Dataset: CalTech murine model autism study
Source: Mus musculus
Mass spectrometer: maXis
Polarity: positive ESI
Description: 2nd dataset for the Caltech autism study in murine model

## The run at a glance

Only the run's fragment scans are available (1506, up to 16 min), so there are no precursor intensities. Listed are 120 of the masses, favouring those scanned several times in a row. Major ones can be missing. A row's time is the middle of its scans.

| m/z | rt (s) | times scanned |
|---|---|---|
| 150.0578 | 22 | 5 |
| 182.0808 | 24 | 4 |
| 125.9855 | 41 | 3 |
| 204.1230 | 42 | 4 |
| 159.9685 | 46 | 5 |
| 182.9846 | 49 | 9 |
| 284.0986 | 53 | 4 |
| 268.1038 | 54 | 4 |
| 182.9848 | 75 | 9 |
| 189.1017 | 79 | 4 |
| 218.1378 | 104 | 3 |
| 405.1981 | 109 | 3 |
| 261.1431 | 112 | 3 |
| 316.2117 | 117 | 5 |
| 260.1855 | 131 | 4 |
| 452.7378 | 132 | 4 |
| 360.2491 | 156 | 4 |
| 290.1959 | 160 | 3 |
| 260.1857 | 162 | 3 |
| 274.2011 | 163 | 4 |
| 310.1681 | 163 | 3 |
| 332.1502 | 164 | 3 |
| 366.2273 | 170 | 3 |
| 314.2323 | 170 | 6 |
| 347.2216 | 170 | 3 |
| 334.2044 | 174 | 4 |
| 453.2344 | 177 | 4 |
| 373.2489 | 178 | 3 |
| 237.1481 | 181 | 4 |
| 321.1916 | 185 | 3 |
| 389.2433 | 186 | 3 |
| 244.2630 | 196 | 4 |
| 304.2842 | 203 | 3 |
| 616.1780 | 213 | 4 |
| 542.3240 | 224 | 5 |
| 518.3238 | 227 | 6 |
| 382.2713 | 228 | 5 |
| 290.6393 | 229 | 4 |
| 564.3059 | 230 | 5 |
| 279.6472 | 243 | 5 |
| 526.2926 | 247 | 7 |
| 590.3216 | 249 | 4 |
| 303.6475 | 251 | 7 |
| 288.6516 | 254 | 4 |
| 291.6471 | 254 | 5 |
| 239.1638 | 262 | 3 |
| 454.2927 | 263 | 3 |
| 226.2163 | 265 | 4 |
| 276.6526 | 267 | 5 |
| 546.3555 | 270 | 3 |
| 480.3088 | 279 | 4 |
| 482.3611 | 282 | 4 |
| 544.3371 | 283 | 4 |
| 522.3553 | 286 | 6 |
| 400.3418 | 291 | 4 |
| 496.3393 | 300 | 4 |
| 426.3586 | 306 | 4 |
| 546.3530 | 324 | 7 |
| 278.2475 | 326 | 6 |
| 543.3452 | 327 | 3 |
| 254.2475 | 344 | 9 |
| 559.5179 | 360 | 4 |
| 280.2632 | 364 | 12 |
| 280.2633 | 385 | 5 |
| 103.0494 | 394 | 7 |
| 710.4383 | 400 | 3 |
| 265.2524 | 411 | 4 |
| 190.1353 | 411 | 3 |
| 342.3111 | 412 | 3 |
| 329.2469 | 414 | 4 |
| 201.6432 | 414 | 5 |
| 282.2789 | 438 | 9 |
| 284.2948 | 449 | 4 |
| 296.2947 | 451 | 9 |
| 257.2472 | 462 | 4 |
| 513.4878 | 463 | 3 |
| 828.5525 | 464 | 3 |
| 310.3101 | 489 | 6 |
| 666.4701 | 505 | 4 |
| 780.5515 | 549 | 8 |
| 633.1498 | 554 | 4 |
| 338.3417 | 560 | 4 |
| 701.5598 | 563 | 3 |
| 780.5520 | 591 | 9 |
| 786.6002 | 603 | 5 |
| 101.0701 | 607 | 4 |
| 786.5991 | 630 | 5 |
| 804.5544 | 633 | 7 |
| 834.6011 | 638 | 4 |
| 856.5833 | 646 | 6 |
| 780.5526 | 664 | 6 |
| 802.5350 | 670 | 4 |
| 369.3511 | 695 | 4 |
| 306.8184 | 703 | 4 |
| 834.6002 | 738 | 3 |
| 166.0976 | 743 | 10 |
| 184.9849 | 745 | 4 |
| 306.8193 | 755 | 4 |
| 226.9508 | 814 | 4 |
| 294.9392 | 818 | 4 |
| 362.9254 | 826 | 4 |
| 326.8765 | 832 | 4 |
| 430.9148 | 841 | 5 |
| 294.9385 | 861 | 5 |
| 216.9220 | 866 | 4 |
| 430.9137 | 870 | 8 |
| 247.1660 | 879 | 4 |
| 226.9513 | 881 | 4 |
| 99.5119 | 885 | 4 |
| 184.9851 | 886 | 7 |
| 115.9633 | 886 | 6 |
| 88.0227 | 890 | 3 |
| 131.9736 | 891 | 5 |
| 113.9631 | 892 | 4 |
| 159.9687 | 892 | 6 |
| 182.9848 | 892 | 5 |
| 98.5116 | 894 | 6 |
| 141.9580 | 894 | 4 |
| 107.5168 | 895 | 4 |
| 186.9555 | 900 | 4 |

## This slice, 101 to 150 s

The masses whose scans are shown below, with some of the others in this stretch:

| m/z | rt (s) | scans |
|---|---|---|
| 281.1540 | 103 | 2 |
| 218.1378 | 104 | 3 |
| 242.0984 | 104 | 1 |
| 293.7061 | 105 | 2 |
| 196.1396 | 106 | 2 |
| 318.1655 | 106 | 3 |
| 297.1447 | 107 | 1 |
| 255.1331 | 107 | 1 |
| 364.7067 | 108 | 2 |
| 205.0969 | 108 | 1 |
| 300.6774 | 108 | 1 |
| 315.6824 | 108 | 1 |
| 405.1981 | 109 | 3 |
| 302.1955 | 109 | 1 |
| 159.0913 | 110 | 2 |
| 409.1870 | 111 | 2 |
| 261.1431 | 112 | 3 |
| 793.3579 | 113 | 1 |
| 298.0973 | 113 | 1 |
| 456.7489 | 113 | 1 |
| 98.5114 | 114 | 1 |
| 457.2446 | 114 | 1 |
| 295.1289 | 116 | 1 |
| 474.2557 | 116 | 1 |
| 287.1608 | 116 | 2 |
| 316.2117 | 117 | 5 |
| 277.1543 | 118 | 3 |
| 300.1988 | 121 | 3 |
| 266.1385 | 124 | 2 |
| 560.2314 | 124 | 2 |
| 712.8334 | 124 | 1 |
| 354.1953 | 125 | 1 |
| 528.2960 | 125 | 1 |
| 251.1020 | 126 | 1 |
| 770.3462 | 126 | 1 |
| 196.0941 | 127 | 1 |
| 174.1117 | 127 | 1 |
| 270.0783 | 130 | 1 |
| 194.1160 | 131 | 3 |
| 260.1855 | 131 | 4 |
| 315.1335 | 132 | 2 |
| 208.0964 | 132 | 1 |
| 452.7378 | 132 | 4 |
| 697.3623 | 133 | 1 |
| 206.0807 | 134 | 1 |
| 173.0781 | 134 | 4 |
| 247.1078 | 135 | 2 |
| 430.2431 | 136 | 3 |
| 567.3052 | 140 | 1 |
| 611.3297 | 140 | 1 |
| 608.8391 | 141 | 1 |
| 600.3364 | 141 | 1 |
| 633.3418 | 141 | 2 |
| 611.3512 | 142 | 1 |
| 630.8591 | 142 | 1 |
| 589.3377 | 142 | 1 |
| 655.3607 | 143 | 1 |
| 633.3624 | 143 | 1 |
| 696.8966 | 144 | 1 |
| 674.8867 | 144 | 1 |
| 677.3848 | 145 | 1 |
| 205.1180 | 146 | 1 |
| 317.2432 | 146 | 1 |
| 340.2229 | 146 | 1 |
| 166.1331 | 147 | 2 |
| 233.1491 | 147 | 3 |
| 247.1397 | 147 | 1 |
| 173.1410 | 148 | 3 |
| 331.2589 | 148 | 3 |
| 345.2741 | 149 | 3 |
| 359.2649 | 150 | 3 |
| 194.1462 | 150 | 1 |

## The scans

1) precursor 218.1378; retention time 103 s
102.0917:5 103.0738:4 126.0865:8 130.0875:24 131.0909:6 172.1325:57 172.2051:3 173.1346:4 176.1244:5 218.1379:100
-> Ion formula C10H20NO4+; adduct and structure open. Confidence 0.98. Class: Carboxylic acids and derivatives.

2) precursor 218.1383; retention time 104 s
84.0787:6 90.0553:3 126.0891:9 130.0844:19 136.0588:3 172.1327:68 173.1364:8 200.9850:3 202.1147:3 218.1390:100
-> Ion formula C10H20NO4+; adduct and structure open. Confidence 1.00. Class: Carboxylic acids and derivatives.

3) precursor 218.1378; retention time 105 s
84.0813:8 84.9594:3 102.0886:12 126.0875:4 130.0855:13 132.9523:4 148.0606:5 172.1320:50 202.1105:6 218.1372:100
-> Ion formula C10H20NO4+; adduct and structure open. Confidence 0.98. Class: Carboxylic acids and derivatives.

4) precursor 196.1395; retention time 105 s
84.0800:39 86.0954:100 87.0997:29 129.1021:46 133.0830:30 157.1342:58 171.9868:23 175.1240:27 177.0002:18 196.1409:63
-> By mass alone: 86.0954 C5H12N+, 84.0800 C5H10N+. No confident formula. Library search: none.

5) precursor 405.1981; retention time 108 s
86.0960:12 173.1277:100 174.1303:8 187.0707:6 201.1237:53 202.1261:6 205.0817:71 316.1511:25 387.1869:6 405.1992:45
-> Ion C16H29N4O8+, likely [M+H]+ of C16H28N4O8; structure open. Confidence 0.97. Class: Polypeptides.
Ranked candidates for C16H28N4O8 [M+H]+: 17% CC(C)CC(NC(=O)C(N)CO)C(=O)NC(CC(=O)O)C(=O)NC(C)C(=O)O (in silico); 83% none of these

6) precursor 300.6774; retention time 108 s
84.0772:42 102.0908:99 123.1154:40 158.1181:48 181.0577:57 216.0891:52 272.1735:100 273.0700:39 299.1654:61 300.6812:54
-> No confident formula. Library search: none.

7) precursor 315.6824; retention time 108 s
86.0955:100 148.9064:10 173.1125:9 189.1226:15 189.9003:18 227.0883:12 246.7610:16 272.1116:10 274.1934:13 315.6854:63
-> By mass alone: 86.0955 C5H12N+. No confident formula. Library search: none.

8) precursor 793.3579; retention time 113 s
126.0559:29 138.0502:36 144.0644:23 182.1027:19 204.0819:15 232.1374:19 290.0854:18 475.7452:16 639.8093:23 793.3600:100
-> By mass alone: 144.0644 C6H10NO3+. No confident formula. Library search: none.

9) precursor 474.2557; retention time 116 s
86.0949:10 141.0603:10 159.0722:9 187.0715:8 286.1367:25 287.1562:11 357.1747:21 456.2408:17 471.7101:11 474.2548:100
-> No confident formula. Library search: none.

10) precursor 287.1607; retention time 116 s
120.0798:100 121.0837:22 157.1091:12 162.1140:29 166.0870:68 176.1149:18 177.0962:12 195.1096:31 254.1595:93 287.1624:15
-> By mass alone: 120.0798 C8H10N+. No confident formula. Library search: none.

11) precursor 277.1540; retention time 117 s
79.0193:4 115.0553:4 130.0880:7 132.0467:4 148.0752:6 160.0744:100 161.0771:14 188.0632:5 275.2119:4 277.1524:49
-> Ion C15H21N2O3+, likely [M+H]+ of C15H20N2O3; structure open. Confidence 0.98. Class: Indoles and derivatives.
Ranked candidates for C15H20N2O3 [M+H]+: 8% butyl N-[2-(5-hydroxy-1H-indol-3-yl)ethyl]carbamate, CCCCOC(=O)NCCc1c[nH]c2ccc(O)cc12; 7% 3-hydroxybutyroyl 5-methoxytryptamine, COc1ccc2[nH]cc(CCNC(=O)CC(C)O)c2c1; 3% tert-butyl N-[2-(5-hydroxy-1H-indol-3-yl)ethyl]carbamate, CC(C)(C)OC(=O)NCCc1c[nH]c2ccc(O)cc12; 3% CC(C)OCC(=O)NCCc1c[nH]c2ccc(O)cc12; 79% none of these

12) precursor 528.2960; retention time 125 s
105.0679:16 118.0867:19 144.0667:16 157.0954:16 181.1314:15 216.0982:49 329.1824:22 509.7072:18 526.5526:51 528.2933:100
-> No confident formula. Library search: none.

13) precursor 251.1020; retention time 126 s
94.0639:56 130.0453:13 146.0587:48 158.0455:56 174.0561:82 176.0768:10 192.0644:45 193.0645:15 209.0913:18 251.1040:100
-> Neutral losses: C2H2O to 209.0913. By mass alone: 158.0455 C7H4N5+. No confident formula. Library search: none.

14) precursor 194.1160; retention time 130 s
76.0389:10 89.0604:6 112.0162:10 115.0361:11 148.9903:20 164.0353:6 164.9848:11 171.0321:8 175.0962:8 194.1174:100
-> By mass alone: 76.0389 C2H6NO2+. No confident formula. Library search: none.

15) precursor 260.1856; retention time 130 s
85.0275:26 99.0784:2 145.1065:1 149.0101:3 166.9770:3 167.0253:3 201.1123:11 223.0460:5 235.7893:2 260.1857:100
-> Ion formula C13H26NO4+; adduct and structure open. Confidence 0.99.

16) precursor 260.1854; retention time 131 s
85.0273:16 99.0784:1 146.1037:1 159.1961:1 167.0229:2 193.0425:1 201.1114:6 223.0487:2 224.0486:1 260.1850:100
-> Ion formula C13H26NO4+; adduct and structure open. Confidence 1.00. Class: Fatty Acyls.

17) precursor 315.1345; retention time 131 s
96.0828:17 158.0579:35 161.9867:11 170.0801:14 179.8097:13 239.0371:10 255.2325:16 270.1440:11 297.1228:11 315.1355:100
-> Neutral losses: H2O to 297.1228. No confident formula. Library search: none.

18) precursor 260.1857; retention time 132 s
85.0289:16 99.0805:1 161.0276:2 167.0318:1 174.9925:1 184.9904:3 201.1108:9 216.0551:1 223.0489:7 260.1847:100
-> Ion formula C13H26NO4+; adduct and structure open. Confidence 0.93. Class: Fatty Acyls.

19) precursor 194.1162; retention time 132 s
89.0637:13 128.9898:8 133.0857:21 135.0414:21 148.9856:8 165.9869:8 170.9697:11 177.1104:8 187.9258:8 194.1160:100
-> Neutral losses: C3H9N to 135.0414. By mass alone: 133.0857 C6H13O3+. No confident formula. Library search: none.

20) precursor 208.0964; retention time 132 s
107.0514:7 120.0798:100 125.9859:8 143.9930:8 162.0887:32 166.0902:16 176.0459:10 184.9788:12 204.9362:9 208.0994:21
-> Ion C11H14NO3+, likely [M+H]+ of C11H13NO3; structure open. Confidence 0.92.
Ranked candidates for C11H13NO3 [M+H]+: 39% N-acetylphenylalanine, CC(=O)NC(Cc1ccccc1)C(=O)O; 61% none of these

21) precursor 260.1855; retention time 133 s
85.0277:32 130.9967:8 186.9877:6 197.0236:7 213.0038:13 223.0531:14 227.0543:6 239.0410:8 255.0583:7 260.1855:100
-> Tentative composition C13H26NO4+.

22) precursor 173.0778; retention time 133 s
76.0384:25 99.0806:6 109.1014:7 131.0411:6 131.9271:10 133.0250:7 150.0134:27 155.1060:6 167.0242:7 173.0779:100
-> No confident formula. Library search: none.

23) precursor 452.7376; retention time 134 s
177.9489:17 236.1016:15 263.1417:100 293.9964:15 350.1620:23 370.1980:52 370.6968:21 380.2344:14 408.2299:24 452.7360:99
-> No confident formula. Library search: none.

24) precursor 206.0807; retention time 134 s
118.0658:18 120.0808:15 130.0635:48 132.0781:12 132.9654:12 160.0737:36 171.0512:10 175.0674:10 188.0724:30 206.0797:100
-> Neutral losses: CH2O2 to 160.0737, C3H2O3 to 120.0808. Ion formula C11H12NO3+; adduct and structure open.

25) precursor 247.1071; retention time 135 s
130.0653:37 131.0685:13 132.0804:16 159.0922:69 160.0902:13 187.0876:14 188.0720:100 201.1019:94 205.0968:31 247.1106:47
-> Neutral losses: C2H2O to 205.0968, CH2O2 to 201.1019. Ion formula C13H15N2O3+; adduct and structure open. This ion alone may not settle the call. Confidence 0.98.

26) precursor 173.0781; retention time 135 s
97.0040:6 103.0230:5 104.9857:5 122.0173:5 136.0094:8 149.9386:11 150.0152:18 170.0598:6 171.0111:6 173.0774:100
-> Tentative composition C6H14NaO4+. This spectrum alone may not be enough to confirm it.

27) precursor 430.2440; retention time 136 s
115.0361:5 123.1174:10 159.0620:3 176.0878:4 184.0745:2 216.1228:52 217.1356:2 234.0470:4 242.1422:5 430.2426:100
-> Likely COC(=O)CCC(=O)OCCN1C(C)(C)CC(OC(=O)CCC(=O)OC)CC1(C)C (C21H35NO8, [M+H]+). This scan alone may not settle the call. Confidence 0.73.
Ranked candidates for C21H35NO8 [M+H]+: 73% COC(=O)CCC(=O)OCCN1C(C)(C)CC(OC(=O)CCC(=O)OC)CC1(C)C; 27% none of these

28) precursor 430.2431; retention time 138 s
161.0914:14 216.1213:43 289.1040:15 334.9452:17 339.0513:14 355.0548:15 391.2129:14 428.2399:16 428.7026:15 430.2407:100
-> Ion formula C21H36NO8+; adduct and structure open. This scan alone may not settle the call. Some main peaks are unassigned, so the spectrum may be mixed.

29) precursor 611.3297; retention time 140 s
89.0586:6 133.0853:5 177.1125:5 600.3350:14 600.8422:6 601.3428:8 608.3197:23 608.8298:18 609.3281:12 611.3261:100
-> By mass alone: 133.0853 C6H13O3+, 89.0586 C4H9O2+. No confident formula. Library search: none.

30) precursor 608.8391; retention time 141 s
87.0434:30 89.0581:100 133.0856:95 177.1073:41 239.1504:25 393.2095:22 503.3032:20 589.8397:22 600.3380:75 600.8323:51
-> By mass alone: 133.0856 C6H13O3+, 87.0434 C4H7O2+. No confident formula. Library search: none.

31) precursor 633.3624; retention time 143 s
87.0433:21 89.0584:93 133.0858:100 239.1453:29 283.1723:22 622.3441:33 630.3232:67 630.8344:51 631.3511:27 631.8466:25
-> By mass alone: 133.0858 C6H13O3+, 87.0433 C4H7O2+. No confident formula. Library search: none.

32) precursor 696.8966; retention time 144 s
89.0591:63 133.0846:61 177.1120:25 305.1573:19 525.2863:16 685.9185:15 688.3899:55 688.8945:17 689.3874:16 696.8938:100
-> By mass alone: 89.0591 C4H9O2+. No confident formula. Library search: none.

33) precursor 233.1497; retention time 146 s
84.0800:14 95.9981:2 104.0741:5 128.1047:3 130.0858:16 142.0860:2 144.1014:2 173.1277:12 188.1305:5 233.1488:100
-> Neutral losses: C2H4O2 to 173.1277, C3H9NO2 to 142.0860. Ion C10H21N2O4+, likely [M+H]+ of C10H20N2O4; structure open. Confidence 0.85. Class: Carboxylic acids and derivatives.

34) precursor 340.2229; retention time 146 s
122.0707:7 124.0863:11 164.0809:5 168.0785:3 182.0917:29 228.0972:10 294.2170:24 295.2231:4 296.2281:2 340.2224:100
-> Ion C17H30N3O4+, likely [M+H]+ of C17H29N3O4; structure open. Confidence 0.95. Class: Carboxylic acids and derivatives.
Ranked candidates for C17H29N3O4 [M+H]+: 20% CCCCCCCCOC(=O)CCNC(Cc1cnc[nH]1)C(=O)O (in silico); 80% none of these

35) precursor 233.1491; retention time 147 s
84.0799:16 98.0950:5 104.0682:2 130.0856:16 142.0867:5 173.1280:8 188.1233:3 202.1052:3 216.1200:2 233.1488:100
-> Ion C10H21N2O4+, likely [M+H]+ of C10H20N2O4; structure open. Confidence 0.90. Class: Carboxylic acids and derivatives.

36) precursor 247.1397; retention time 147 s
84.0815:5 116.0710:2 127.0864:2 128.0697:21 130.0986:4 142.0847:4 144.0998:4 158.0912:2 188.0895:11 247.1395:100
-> Ion C9H19N4O4+, likely [M+H]+ of C9H18N4O4; structure open. Confidence 0.92. Class: Carboxylic acids and derivatives.

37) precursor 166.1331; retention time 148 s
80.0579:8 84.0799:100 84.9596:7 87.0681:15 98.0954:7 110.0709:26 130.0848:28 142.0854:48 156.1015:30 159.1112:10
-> Neutral losses: C4H8 to 110.0709. Tentative composition C9H16N3+. Confidence 0.53.

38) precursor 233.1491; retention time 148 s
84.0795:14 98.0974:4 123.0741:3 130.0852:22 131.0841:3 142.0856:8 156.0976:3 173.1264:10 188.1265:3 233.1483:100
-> Ion C10H21N2O4+, likely [M+H]+ of C10H20N2O4; structure open. Confidence 0.95. Class: Carboxylic acids and derivatives.
Ranked candidates for C10H20N2O4 [M+H]+: 10% Ethylenediamine-N,N'-di-a-butyric acid, CCC(NCCNC(CC)C(=O)O)C(=O)O; 90% none of these

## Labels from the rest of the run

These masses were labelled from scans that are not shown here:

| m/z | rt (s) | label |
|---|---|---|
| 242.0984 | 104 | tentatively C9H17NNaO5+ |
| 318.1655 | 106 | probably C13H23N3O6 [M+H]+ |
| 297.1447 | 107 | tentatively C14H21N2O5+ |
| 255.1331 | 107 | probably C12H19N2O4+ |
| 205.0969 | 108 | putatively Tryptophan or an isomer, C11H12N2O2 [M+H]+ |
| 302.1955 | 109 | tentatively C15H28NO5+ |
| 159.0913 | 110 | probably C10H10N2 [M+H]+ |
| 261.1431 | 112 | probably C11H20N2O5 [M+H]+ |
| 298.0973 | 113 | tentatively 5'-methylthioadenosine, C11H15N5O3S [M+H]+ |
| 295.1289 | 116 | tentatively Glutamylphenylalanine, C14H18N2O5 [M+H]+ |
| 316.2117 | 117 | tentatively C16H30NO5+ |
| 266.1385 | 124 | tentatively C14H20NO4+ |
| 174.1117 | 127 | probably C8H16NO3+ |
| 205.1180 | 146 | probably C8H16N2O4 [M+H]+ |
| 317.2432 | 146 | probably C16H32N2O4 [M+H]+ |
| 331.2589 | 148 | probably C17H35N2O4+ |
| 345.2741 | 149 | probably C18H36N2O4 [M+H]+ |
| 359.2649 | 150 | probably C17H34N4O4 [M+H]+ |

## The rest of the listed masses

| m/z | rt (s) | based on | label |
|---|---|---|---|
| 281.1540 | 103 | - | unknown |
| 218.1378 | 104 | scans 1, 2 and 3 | C10H20NO4+ |
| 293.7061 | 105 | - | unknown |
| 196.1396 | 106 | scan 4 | unknown |
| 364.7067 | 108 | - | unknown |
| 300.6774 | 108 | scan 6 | unknown |
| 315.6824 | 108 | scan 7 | unknown |
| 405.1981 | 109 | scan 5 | probably C16H28N4O8 [M+H]+ |
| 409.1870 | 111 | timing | probably [2M+H]+ of the molecule that gives 205.0969 (putatively Tryptophan or an isomer) |
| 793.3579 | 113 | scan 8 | unknown |
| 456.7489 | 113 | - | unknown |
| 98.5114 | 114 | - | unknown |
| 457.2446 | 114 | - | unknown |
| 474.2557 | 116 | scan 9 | unknown |
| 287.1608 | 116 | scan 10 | unknown |
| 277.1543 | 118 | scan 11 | probably C15H20N2O3 [M+H]+ |
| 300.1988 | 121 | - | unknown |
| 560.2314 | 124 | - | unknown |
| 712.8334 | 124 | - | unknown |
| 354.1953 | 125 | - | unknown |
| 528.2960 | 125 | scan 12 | unknown |
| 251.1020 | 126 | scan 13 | unknown |
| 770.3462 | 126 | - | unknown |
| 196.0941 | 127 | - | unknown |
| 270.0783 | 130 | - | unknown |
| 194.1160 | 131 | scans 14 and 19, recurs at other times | unknown (perhaps background, or a peak's tail) |
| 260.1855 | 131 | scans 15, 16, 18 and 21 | C13H26NO4+ |
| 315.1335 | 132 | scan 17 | unknown |
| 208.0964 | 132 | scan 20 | probably C11H13NO3 [M+H]+ |
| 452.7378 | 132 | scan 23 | unknown |
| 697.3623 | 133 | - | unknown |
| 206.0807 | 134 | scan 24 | probably C11H12NO3+ |
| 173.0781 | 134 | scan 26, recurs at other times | tentatively C6H14NaO4+ (perhaps background, or a peak's tail) |
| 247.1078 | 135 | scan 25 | probably C13H15N2O3+ |
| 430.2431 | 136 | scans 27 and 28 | likely COC(=O)CCC(=O)OCCN1C(C)(C)CC(OC(=O)CCC(=O)OC)CC1(C)C, C21H35NO8 [M+H]+, usually a lab contaminant |
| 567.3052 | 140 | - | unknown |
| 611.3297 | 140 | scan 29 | unknown |
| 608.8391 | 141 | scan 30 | unknown |
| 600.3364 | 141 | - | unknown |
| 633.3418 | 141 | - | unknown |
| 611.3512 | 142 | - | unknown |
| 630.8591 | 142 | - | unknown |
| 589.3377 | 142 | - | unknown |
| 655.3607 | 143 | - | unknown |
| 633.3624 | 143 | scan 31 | unknown |
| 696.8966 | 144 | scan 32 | unknown |
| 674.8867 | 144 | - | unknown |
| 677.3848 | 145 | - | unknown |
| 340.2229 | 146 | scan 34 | probably C17H29N3O4 [M+H]+ |
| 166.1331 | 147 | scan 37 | tentatively C9H16N3+ |
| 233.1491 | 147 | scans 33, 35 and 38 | probably C10H20N2O4 [M+H]+ |
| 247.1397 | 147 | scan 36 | probably C9H18N4O4 [M+H]+ |
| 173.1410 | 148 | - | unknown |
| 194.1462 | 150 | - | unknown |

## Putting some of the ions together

- At 108 s, 2 masses probably come from one molecule, putatively Tryptophan or an isomer (C11H12N2O2): 205.0969 [M+H]+ and 409.1870 [2M+H]+.